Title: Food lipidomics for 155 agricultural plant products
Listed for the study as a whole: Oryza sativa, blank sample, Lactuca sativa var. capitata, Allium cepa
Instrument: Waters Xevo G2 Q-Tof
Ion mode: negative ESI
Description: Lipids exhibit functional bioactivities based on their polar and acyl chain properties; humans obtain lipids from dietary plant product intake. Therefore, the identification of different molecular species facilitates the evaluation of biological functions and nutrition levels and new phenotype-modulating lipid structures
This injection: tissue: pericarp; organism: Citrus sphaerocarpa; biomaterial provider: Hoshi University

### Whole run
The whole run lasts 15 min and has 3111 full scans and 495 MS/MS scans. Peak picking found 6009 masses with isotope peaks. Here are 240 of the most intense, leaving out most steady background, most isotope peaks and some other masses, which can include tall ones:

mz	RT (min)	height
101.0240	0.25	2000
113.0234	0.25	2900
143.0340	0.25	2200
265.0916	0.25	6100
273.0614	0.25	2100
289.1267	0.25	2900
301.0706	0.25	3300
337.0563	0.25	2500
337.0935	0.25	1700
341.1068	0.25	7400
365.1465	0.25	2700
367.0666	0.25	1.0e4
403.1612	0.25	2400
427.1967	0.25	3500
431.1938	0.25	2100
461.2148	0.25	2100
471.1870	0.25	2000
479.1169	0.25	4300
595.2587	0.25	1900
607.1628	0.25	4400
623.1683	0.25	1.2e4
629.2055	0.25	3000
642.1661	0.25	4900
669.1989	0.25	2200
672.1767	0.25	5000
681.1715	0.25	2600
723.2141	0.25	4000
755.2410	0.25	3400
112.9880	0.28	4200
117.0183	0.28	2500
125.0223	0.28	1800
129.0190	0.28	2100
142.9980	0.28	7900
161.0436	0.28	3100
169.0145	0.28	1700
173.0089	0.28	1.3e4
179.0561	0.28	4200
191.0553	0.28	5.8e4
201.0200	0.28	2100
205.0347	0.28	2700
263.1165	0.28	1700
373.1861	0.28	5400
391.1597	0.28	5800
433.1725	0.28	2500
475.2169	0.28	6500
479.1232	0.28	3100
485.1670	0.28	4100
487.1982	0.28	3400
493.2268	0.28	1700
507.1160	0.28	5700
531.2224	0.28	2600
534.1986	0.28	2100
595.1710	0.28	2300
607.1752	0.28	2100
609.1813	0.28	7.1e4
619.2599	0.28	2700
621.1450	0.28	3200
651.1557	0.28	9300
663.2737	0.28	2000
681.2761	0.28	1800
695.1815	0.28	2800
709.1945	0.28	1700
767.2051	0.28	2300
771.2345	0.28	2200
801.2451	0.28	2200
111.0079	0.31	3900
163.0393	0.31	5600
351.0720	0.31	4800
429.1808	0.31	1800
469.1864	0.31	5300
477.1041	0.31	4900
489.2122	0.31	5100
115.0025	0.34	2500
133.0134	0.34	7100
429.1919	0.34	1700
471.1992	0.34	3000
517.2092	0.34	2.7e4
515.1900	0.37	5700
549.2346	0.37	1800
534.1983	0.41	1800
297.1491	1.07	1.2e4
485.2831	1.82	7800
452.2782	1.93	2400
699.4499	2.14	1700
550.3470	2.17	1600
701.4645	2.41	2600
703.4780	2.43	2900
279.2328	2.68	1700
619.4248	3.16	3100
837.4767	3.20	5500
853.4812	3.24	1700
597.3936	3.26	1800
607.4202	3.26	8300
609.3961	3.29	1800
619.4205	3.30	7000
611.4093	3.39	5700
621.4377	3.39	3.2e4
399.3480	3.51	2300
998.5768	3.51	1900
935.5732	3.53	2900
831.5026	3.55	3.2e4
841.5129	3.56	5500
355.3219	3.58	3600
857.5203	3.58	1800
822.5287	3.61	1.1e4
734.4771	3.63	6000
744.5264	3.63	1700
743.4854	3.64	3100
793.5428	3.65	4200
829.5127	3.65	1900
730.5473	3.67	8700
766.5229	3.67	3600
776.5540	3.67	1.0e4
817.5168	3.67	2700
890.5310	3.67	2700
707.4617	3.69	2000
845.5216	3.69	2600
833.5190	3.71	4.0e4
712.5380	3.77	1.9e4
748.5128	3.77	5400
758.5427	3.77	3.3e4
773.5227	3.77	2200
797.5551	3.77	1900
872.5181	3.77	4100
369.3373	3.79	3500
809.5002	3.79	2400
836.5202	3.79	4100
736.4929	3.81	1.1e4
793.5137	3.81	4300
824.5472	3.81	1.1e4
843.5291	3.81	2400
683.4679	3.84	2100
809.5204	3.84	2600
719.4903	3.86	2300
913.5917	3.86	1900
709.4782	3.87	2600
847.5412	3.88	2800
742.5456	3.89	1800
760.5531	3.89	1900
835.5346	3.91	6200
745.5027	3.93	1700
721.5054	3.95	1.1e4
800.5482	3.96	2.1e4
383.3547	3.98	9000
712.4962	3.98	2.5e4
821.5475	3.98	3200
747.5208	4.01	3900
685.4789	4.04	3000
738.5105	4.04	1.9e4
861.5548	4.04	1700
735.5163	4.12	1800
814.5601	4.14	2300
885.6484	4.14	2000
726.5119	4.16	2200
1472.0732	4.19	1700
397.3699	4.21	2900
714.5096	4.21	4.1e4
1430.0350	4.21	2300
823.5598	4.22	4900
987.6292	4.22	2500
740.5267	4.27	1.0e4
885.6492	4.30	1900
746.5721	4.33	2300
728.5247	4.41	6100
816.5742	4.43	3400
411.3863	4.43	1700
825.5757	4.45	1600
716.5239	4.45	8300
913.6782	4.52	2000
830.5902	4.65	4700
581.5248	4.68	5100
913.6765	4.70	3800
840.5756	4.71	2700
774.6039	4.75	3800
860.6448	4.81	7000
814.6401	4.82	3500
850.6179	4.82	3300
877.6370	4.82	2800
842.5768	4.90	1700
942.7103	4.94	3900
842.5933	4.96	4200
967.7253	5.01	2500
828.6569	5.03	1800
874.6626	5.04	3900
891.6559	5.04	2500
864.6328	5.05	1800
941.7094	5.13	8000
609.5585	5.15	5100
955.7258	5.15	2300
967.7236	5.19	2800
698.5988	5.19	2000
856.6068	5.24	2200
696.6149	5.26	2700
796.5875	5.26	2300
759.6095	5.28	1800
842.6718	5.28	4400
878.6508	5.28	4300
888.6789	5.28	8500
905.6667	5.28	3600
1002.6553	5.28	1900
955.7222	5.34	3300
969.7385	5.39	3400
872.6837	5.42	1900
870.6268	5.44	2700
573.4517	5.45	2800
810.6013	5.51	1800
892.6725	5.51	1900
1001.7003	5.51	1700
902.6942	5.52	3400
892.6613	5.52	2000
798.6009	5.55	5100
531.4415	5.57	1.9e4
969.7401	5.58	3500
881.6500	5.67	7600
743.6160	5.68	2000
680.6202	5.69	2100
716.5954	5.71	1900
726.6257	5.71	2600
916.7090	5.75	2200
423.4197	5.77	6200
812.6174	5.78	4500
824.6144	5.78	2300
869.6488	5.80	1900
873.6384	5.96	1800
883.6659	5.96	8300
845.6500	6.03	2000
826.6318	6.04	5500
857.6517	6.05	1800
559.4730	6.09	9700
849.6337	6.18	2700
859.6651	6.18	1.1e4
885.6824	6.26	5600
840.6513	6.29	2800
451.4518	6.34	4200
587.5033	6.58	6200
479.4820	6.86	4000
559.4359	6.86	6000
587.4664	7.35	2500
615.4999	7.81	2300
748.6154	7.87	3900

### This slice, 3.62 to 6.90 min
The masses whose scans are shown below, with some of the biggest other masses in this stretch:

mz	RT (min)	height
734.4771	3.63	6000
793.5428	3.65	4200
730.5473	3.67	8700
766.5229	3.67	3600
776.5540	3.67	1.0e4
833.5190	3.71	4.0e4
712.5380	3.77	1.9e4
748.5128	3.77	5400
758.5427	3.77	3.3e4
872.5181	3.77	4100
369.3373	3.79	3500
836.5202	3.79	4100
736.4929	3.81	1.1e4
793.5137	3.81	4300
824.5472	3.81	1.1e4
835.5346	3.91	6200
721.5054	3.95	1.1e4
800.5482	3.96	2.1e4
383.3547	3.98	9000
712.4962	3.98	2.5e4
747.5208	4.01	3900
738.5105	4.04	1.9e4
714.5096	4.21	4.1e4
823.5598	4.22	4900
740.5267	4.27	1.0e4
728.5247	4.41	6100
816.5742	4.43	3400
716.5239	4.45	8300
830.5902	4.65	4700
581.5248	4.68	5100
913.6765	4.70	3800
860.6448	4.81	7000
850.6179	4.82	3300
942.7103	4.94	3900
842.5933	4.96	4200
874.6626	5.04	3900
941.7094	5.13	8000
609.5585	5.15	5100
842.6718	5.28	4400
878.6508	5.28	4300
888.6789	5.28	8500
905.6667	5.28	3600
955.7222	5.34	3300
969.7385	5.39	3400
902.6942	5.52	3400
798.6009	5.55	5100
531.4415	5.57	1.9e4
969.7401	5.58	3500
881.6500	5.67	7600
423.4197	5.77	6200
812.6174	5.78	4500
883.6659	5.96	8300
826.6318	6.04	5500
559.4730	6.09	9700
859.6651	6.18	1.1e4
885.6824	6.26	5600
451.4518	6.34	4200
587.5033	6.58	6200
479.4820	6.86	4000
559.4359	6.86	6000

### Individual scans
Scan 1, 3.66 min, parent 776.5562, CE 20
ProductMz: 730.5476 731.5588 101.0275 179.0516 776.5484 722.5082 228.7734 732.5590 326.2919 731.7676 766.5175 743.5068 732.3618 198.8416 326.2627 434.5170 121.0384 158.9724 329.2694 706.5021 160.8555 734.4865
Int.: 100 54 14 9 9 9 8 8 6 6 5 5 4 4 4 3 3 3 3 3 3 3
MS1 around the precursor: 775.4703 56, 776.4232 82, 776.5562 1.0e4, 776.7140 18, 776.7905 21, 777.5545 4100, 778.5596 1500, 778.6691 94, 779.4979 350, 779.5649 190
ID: Composition C41H78NO12-; not identified further. Confidence 0.94.
Peaks: m/z 179.0516 C13H7O- | m/z 722.5082 C37H72NO12- (loss of C4H6) | m/z 730.5476 C40H76NO10- (loss of CH2O2) | m/z 732.5590 C40H78NO10- (loss of CO2) | m/z 776.5484 C41H78NO12- precursor

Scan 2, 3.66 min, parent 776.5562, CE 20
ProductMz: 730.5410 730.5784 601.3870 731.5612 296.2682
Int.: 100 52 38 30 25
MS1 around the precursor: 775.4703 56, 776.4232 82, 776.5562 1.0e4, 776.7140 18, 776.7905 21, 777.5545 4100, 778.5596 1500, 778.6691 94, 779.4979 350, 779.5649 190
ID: Tentative composition C41H78NO12-. Confidence 0.78.
Peaks: m/z 730.5410 C40H76NO10- (loss of CH2O2)

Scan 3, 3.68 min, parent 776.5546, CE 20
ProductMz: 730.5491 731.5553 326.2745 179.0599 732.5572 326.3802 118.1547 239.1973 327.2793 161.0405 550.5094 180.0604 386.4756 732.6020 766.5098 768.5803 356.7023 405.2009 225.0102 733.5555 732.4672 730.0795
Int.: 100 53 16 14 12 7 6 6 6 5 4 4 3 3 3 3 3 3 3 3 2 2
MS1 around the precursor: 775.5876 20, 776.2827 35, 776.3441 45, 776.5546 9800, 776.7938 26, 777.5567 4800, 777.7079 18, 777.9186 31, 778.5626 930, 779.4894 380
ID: Composition C41H78NO12-; not identified further. Confidence 0.93.
Peaks: m/z 326.3802 C22H48N- | m/z 730.5491 C40H76NO10- (loss of CH2O2)

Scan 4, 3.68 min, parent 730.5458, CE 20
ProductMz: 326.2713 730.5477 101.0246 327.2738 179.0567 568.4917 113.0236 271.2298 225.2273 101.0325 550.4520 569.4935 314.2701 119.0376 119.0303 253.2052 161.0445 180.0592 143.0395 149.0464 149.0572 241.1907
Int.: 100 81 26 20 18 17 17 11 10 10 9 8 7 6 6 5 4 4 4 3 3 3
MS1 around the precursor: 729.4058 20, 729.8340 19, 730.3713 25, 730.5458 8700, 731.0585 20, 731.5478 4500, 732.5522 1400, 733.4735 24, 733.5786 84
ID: Elutes with scan 1, and together they fit one molecule, C40H77NO10, as [M+HCOO]- there and [M-H]- here. Probably HexCer 34:1;O4, C40H77NO10, as [M-H]-. Confidence 0.84.
Peaks: m/z 101.0246 C4H5O3- | m/z 113.0236 C5H5O3- | m/z 161.0445 C6H9O5- | m/z 179.0567 C6H11O6- | m/z 271.2298 C16H31O3- | m/z 314.2701 C18H36NO3- | m/z 326.2713 C19H36NO3- | m/z 550.4520 C33H60NO5- (loss of C7H16O5) | m/z 568.4917 C34H66NO5- (loss of C6H10O5) | m/z 730.5477 C40H76NO10- precursor

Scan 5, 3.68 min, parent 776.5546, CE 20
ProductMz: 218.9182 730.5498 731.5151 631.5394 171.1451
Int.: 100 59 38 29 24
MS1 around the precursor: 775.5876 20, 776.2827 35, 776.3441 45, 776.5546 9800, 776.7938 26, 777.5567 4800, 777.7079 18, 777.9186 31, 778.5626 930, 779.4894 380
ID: Comes out with scan 4, and the two masses fit one molecule, C40H77NO10, as [M-H]- there and [M+HCOO]- here. So this ion is probably C41H78NO12-.
Peaks: m/z 730.5498 C40H76NO10- (loss of CH2O2)

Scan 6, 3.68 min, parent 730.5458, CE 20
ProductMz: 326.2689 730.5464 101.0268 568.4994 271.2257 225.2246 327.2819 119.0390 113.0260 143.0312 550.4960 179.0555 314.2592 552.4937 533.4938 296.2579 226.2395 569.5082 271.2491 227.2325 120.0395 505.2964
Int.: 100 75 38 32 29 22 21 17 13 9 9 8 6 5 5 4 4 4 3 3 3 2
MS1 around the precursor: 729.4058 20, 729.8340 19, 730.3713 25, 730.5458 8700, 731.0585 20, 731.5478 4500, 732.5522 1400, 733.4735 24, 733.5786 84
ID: Elutes with scan 1, and the two masses fit one molecule, C40H77NO10, as [M+HCOO]- there and [M-H]- here. The ion is then C40H76NO10-.
Peaks: m/z 113.0260 C5H5O3- | m/z 179.0555 C6H11O6- | m/z 225.2246 C15H29O- | m/z 271.2257 C16H31O3- | m/z 296.2579 C18H34NO2- | m/z 326.2689 C19H36NO3- | m/z 533.4938 C35H65O3- (loss of C5H11NO7) | m/z 550.4960 C38H64NO- | m/z 568.4994 C34H66NO5- (loss of C6H10O5) | m/z 730.5464 C40H76NO10- precursor

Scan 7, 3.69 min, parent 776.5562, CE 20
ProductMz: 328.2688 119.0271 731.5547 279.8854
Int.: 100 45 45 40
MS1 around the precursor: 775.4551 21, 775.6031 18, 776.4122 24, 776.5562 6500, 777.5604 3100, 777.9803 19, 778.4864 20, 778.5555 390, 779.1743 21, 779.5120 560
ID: Elutes with scan 4, and together they fit one molecule, C40H77NO10, as [M-H]- there and [M+HCOO]- here. So this ion is probably C41H78NO12-.
Peaks: m/z 328.2688 C22H34NO-

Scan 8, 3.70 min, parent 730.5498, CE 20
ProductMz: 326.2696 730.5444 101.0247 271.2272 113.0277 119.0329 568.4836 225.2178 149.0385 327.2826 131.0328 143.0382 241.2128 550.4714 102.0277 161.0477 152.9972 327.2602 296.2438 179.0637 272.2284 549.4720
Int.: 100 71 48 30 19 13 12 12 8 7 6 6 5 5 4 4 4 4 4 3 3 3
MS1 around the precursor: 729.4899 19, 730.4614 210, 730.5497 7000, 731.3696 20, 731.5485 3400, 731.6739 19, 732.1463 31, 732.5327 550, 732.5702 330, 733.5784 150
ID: Elutes with scan 1, and the two masses fit one molecule, C40H77NO10, as [M+HCOO]- there and [M-H]- here. So this ion is probably C40H76NO10-.
Peaks: m/z 101.0247 C4H5O3- | m/z 271.2272 C16H31O3- | m/z 326.2696 C19H36NO3- | m/z 550.4714 C30H64NO7- (loss of C10H12O3) | m/z 730.5444 C40H76NO10- precursor

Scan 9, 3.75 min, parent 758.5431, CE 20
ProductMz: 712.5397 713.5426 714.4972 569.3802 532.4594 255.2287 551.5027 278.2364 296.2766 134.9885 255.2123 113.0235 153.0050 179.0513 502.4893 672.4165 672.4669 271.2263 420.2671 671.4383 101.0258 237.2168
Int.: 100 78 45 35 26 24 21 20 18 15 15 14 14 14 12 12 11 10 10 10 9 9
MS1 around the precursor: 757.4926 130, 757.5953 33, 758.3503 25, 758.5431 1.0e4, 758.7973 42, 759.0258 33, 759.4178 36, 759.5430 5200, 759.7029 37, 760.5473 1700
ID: Tentative composition C41H76NO11-. Confidence 0.84.
Peaks: m/z 101.0258 C4H5O3- | m/z 113.0235 C5H5O3- | m/z 179.0513 C13H7O- | m/z 255.2123 C19H27- | m/z 271.2263 C16H31O3- | m/z 278.2364 C14H32NO4- | m/z 502.4893 C30H64NO4- | m/z 532.4594 C30H62NO6- | m/z 551.5027 C35H67O4- | m/z 671.4383 C36H63O11- (loss of C5H13N) | m/z 672.4669 C36H66NO10- (loss of C5H10O) | m/z 712.5397 C40H74NO9- (loss of CH2O2)

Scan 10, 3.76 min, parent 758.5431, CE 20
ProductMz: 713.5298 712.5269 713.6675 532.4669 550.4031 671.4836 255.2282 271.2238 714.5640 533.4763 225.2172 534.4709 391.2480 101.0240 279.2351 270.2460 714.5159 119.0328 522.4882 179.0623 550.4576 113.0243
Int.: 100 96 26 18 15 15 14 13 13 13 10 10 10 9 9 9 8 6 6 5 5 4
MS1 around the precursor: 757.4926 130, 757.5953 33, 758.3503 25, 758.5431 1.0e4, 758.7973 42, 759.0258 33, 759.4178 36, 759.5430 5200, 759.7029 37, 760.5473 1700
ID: Composition C41H76NO11-; not identified further.

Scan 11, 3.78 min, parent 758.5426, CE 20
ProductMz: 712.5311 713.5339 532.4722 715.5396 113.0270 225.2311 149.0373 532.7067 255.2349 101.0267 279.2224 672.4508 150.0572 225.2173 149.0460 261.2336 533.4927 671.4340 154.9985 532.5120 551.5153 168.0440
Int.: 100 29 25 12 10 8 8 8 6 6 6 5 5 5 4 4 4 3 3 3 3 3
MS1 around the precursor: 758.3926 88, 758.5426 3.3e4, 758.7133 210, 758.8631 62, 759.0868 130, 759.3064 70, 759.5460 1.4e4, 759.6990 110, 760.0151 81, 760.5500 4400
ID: Tentative composition C41H76NO11-. Confidence 0.86. Likely class: Sphingolipids.
Peaks: m/z 150.0572 C8H8NO2- | m/z 255.2349 C16H31O2- | m/z 532.4722 C34H62NO3- | m/z 712.5311 C40H74NO9- (loss of CH2O2) | m/z 715.5396 C40H75O10- (loss of HNCO)

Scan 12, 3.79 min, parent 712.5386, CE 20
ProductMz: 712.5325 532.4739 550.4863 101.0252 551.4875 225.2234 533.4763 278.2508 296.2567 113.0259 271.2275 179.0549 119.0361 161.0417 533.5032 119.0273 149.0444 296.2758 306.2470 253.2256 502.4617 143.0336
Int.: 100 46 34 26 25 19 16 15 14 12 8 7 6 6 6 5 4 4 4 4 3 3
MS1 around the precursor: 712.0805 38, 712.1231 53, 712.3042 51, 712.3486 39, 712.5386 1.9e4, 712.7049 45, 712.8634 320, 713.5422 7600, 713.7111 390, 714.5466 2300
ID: Elutes with scan 9, and together they fit one molecule, C40H75NO9, as [M+HCOO]- there and [M-H]- here. A weak lead: HexCer 34:2;O3, C40H75NO9, [M-H]-. Confidence 0.53.
Peaks: m/z 101.0252 C4H5O3- | m/z 113.0259 C5H5O3- | m/z 119.0361 C4H7O4- | m/z 143.0336 C6H7O4- | m/z 149.0444 C5H9O5- | m/z 179.0549 C6H11O6- | m/z 225.2234 C15H29O- | m/z 271.2275 C16H31O3- | m/z 278.2508 C18H32NO- | m/z 296.2567 C18H34NO2- | m/z 306.2470 C19H32NO2- | m/z 502.4617 C33H60NO2- | m/z 532.4739 C34H62NO3- (loss of C6H12O6) | m/z 550.4863 C34H64NO4- (loss of C6H10O5) | m/z 551.4875 C38H63O2- | m/z 712.5325 C40H74NO9- precursor

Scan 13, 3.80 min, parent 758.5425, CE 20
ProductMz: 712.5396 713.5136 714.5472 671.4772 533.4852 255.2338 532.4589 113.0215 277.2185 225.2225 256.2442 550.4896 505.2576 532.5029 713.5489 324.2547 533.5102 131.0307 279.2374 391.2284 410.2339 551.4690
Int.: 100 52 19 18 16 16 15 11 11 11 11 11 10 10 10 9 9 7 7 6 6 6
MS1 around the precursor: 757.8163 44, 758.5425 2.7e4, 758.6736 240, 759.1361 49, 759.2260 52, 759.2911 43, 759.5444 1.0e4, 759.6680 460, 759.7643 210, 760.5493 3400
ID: Comes out with scan 12, and the two masses fit one molecule, C40H75NO9, as [M-H]- there and [M+HCOO]- here. That would make the ion C41H76NO11-.
Peaks: m/z 225.2225 C15H29O- | m/z 255.2338 C16H31O2- | m/z 277.2185 C18H29O2- | m/z 324.2547 C19H34NO3- | m/z 391.2284 C26H31O3- | m/z 410.2339 C25H32NO4- | m/z 532.4589 C30H62NO6- | m/z 533.4852 C31H65O6- | m/z 533.5102 C39H65- | m/z 550.4896 C34H64NO4- | m/z 551.4690 C34H63O5- | m/z 671.4772 C37H67O10- (loss of C4H9NO) | m/z 712.5396 C40H74NO9- (loss of CH2O2) | m/z 714.5472 C40H76NO9- (loss of CO2)

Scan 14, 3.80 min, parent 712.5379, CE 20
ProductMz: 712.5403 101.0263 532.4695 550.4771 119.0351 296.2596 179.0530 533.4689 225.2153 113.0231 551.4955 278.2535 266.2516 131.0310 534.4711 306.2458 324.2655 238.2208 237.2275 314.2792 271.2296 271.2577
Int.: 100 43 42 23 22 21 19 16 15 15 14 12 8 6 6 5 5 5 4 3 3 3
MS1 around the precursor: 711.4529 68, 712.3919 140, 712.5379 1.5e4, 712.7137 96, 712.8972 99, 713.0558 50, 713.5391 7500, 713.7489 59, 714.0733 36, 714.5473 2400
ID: Comes out with scan 9, and the two masses fit one molecule, C40H75NO9, as [M+HCOO]- there and [M-H]- here. Probably HexCer 34:2;O3, C40H75NO9, as [M-H]-. Confidence 0.76.
Peaks: m/z 101.0263 C4H5O3- | m/z 113.0231 C5H5O3- | m/z 119.0351 C4H7O4- | m/z 238.2208 C15H28NO- | m/z 266.2516 C17H32NO- | m/z 271.2296 C16H31O3- | m/z 296.2596 C18H34NO2- | m/z 306.2458 C19H32NO2- | m/z 532.4695 C34H62NO3- (loss of C6H12O6) | m/z 533.4689 C38H61O- | m/z 712.5403 C40H74NO9- precursor

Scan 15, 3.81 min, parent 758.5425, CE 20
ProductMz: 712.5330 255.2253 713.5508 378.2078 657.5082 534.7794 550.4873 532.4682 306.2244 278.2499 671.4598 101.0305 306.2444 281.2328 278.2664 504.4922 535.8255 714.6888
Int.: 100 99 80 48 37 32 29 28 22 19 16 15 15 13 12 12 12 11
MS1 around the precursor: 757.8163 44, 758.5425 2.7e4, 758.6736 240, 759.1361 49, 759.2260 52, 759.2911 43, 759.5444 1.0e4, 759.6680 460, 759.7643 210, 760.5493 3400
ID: Comes out with scan 14, and together they fit one molecule, C40H75NO9, as [M-H]- there and [M+HCOO]- here. That would make the ion C41H76NO11-.
Peaks: m/z 278.2499 C18H32NO- | m/z 306.2244 C22H28N- | m/z 306.2444 C19H32NO2- | m/z 378.2078 C24H28NO3- | m/z 550.4873 C34H64NO4- | m/z 712.5330 C40H74NO9- (loss of CH2O2)

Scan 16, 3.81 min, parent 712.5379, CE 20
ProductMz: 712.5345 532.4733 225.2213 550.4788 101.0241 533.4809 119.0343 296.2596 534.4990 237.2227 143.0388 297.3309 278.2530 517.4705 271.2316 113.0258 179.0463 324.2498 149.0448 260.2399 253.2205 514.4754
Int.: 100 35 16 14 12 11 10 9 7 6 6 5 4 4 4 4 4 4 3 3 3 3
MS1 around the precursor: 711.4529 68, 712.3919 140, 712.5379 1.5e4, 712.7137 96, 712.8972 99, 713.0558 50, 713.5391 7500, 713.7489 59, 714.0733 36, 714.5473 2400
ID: Appears at about the same time as scan 9, and the two masses fit one molecule, C40H75NO9, as [M+HCOO]- there and [M-H]- here. So this ion is probably C40H74NO9-.
Peaks: m/z 101.0241 C4H5O3- | m/z 113.0258 C5H5O3- | m/z 119.0343 C4H7O4- | m/z 149.0448 C5H9O5- | m/z 225.2213 C15H29O- | m/z 237.2227 C16H29O- | m/z 253.2205 C16H29O2- | m/z 260.2399 C18H30N- | m/z 296.2596 C18H34NO2- | m/z 532.4733 C34H62NO3- (loss of C6H12O6) | m/z 533.4809 C31H65O6- (loss of C9H9NO3) | m/z 712.5345 C40H74NO9- precursor

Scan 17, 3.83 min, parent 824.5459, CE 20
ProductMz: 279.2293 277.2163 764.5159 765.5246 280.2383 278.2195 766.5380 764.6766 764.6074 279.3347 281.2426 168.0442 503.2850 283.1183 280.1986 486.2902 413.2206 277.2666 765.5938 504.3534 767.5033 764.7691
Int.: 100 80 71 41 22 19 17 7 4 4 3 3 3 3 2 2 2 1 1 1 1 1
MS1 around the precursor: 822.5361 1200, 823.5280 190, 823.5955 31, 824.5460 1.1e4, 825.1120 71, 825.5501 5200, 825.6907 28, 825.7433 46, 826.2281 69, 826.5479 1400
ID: Composition C45H79NO10P-; not identified further.

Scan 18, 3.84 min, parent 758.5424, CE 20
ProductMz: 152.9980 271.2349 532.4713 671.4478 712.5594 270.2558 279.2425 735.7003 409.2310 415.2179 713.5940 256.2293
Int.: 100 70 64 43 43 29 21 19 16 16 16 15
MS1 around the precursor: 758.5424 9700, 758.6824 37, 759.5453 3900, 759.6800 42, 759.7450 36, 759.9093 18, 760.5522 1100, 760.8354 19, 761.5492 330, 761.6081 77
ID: Comes out with scan 14, and the two masses fit one molecule, C40H75NO9, as [M-H]- there and [M+HCOO]- here. That would make the ion C41H76NO11-.

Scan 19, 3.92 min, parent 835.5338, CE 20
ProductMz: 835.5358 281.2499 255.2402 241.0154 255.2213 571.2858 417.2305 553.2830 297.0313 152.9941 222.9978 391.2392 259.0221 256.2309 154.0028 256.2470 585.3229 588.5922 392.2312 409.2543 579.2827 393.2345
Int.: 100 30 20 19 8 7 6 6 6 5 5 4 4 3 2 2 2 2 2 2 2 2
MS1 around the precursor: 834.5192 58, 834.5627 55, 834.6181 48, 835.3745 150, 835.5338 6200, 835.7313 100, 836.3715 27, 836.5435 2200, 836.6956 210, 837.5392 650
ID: Ion C43H80O13P-, likely [M-H]- of C43H81O13P; structure open. Confidence 0.95. Likely class: Glycerophospholipids.
Peaks: m/z 281.2499 C18H33O2- | m/z 297.0313 C16H10O4P- | m/z 391.2392 C23H36O3P- | m/z 571.2858 C25H48O12P- | m/z 835.5358 C43H80O13P- precursor

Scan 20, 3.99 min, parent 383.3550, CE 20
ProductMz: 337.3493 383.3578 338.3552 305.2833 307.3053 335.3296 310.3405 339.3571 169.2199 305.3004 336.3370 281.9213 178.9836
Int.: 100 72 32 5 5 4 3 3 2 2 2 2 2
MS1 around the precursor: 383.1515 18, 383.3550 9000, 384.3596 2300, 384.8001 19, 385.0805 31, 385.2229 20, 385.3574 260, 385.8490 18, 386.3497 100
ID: Composition C24H47O3-; not identified further. Confidence 1.00. Likely class: Fatty Acyls.
Peaks: m/z 305.2833 C21H37O- | m/z 337.3493 C23H45O- (loss of CH2O2) | m/z 383.3578 C24H47O3- precursor

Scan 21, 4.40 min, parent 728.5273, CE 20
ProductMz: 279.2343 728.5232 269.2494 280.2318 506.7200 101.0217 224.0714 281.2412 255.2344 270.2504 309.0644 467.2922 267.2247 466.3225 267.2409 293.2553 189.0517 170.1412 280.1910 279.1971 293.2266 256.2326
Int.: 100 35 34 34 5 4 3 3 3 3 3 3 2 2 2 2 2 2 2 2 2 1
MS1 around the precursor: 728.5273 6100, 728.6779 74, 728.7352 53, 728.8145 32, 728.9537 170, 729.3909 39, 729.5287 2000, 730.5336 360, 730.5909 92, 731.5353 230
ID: Ion C40H75NO8P-, likely [M-H]- of C40H76NO8P; structure open. Confidence 0.95. Likely class: Glycerophospholipids.
Peaks: m/z 269.2494 C17H33O2- | m/z 279.2343 C18H31O2- | m/z 728.5232 C40H75NO8P- precursor

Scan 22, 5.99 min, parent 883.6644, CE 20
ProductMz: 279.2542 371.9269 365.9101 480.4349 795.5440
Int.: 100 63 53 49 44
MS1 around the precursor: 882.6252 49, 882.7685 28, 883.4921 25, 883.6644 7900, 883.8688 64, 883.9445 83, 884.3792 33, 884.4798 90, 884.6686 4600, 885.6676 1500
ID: Tentative composition C54H91O9-. A better scan would help confirm this.

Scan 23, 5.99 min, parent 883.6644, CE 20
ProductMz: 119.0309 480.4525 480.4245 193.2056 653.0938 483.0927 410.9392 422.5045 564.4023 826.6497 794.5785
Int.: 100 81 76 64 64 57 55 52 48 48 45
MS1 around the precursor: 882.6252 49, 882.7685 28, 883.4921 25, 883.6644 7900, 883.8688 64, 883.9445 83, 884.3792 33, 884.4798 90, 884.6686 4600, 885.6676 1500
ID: Tentative composition C54H91O9-. A better scan would help confirm this.

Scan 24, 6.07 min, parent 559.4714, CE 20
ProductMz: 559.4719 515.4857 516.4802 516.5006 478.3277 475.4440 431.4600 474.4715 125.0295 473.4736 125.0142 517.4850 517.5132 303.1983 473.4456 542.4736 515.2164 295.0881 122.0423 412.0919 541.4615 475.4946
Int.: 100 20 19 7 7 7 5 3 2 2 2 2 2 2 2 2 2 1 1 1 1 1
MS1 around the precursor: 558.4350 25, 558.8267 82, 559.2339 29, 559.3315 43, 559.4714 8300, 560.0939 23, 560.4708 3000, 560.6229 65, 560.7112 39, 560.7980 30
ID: Composition C36H63O4-; not identified further. A better scan would help confirm this.

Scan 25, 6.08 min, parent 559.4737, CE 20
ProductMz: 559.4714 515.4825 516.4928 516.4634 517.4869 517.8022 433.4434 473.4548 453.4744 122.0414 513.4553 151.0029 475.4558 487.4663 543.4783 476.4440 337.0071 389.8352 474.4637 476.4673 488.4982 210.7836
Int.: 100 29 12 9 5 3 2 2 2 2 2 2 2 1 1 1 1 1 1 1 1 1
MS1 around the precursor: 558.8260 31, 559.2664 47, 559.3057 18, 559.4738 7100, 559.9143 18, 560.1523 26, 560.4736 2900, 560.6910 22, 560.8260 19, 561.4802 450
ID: Ion C36H63O4-, likely [M-H]- of C36H64O4; structure open. Confidence 0.92. Likely class: Organooxygen compounds. A better scan would help confirm this.
Peaks: m/z 433.4434 C30H57O- (loss of C6H6O3) | m/z 475.4558 C32H59O2- (loss of C4H4O2) | m/z 515.4825 C35H63O2- (loss of CO2) | m/z 559.4714 C36H63O4- precursor

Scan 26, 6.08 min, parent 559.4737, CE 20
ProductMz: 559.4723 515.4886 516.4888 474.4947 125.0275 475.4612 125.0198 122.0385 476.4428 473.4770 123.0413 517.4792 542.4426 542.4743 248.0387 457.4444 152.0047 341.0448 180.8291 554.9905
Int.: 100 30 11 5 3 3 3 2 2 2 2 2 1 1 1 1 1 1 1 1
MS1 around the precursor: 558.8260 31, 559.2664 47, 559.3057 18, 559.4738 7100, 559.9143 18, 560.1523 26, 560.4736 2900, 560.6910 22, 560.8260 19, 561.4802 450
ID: Ion C36H63O4-, likely [M-H]- of C36H64O4; structure open. A better scan would help confirm this. Confidence 0.92.
Peaks: m/z 473.4770 C33H61O- (loss of C3H2O3) | m/z 515.4886 C35H63O2- (loss of CO2) | m/z 559.4723 C36H63O4- precursor
Candidates for C36H64O4 [M-H]-, with the chance of each: CCCCCCCCCCCCCCCCCCCCCCCCCCCCCC(=O)c1c(O)cc(O)cc1O (in silico): 0.14 | something else: 0.86

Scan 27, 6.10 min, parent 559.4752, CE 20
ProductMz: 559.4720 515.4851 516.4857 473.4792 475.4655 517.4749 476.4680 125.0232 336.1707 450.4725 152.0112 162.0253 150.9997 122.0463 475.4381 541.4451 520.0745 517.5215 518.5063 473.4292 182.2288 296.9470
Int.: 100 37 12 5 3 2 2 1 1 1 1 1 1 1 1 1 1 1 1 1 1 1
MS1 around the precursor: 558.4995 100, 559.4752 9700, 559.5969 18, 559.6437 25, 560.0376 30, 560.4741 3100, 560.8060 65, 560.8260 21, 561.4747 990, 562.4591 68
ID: Ion C36H63O4-, likely [M-H]- of C36H64O4; structure open. A better scan would help confirm this. Confidence 0.92.
Peaks: m/z 125.0232 C6H5O3- | m/z 515.4851 C35H63O2- (loss of CO2) | m/z 559.4720 C36H63O4- precursor
Candidates for C36H64O4 [M-H]-, with the chance of each: CCCCCCCCCCCCCCCCCCCCCCCCCCCCCC(=O)c1c(O)cc(O)cc1O (in silico): 0.14 | something else: 0.86

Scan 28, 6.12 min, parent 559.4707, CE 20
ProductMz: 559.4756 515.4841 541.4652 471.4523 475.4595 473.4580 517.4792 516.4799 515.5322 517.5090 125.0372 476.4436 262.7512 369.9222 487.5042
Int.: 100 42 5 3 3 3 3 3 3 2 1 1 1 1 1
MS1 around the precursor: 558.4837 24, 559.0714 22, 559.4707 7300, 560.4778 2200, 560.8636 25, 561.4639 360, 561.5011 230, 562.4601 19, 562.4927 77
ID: Ion C36H63O4-, likely [M-H]- of C36H64O4; structure open. A better scan would help confirm this. Confidence 0.91.
Peaks: m/z 515.4841 C35H63O2- (loss of CO2) | m/z 541.4652 C36H61O3- (loss of H2O) | m/z 559.4756 C36H63O4- precursor

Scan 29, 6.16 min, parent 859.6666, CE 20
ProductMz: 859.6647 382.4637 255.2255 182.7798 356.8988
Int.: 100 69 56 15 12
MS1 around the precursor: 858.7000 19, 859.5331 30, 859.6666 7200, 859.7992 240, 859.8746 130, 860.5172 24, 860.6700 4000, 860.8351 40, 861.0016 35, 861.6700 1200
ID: Tentative composition C52H91O9-. A better scan would help confirm this. Some main peaks are unassigned, so the spectrum may be mixed.

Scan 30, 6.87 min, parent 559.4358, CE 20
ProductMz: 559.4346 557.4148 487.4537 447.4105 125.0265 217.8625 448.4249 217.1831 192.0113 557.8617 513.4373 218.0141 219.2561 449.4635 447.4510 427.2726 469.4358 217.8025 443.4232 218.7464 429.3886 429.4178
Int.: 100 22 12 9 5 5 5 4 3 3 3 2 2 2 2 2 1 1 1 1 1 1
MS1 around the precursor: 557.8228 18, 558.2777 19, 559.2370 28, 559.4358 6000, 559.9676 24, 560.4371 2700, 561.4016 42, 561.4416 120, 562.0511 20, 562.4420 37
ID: Tentative composition C35H59O5-. A better scan would help confirm this.

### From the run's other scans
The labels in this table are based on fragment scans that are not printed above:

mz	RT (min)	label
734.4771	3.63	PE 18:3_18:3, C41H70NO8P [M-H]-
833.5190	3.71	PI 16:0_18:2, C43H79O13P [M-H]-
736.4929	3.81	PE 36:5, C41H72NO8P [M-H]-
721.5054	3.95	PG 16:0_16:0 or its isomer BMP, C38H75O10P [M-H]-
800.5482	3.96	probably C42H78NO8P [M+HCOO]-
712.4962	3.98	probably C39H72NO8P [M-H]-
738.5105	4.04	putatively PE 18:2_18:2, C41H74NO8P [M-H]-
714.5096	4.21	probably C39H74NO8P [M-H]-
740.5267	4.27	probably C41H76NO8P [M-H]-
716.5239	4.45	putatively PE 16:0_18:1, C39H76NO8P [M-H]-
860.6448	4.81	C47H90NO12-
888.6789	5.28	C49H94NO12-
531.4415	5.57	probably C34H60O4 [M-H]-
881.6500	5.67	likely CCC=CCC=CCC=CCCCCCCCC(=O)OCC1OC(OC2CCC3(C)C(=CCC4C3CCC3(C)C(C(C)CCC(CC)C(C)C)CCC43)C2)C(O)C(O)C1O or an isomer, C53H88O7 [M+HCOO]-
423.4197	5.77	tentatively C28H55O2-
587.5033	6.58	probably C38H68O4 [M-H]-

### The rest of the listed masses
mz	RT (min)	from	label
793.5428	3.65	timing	probably [M+NO3]- of the molecule that gives 730.5473 (likely HexCer 34:1;O4)
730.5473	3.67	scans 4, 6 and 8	likely HexCer 34:1;O4, C40H77NO10 [M-H]-
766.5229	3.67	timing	probably [M+Cl]- of the molecule that gives 730.5473 (likely HexCer 34:1;O4)
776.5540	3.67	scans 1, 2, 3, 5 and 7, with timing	probably [M+HCOO]- of the molecule that gives 730.5473 (likely HexCer 34:1;O4)
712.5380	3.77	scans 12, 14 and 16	likely HexCer 34:2;O3, C40H75NO9 [M-H]-
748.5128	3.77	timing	probably [M+Cl]- of the molecule that gives 712.5380 (likely HexCer 34:2;O3)
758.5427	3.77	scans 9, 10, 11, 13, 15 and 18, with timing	probably [M+HCOO]- of the molecule that gives 712.5380 (likely HexCer 34:2;O3)
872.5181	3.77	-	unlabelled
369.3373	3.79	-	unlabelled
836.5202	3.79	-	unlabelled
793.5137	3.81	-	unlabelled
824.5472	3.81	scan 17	probably C45H79NO10P-
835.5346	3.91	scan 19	probably C43H81O13P [M-H]-
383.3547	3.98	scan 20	C24H47O3-
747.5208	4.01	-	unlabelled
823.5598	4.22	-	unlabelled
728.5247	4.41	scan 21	probably C40H76NO8P [M-H]-
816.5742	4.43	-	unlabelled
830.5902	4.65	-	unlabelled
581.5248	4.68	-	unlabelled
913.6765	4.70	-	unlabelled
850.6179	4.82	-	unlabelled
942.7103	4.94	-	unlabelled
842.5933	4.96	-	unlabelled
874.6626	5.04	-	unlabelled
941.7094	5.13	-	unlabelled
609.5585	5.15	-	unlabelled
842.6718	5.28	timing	probably [M-H]- of the molecule that gives 888.6789 (C48H93NO10)
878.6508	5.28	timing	probably [M+Cl]- of the molecule that gives 888.6789 (C48H93NO10)
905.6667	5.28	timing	probably [M+NO3]- of the molecule that gives 888.6789 (C48H93NO10)
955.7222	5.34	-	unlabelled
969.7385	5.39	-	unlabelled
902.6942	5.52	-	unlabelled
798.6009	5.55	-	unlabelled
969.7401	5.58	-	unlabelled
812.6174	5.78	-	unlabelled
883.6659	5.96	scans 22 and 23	tentatively C54H91O9-
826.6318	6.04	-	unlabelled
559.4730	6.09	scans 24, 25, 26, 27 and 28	probably C36H64O4 [M-H]-
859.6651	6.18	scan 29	tentatively C52H91O9- (the spectrum may be mixed)
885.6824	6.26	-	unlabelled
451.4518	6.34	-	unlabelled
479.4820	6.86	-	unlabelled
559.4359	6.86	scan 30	tentatively C35H59O5-

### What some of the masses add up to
- At 3.67 min, 4 masses probably come from one molecule, likely HexCer 34:1;O4 (C40H77NO10): 730.5473 [M-H]-, 776.5540 [M+HCOO]-, 766.5229 [M+Cl]- and 793.5428 [M+NO3]-.
- At 3.77 min, 3 masses probably come from one molecule, likely HexCer 34:2;O3 (C40H75NO9): 712.5380 [M-H]-, 758.5427 [M+HCOO]- and 748.5128 [M+Cl]-.
- At 5.28 min, 4 masses probably come from one molecule, C48H93NO10: 888.6789 [M+HCOO]-, 842.6718 [M-H]-, 878.6508 [M+Cl]- and 905.6667 [M+NO3]-.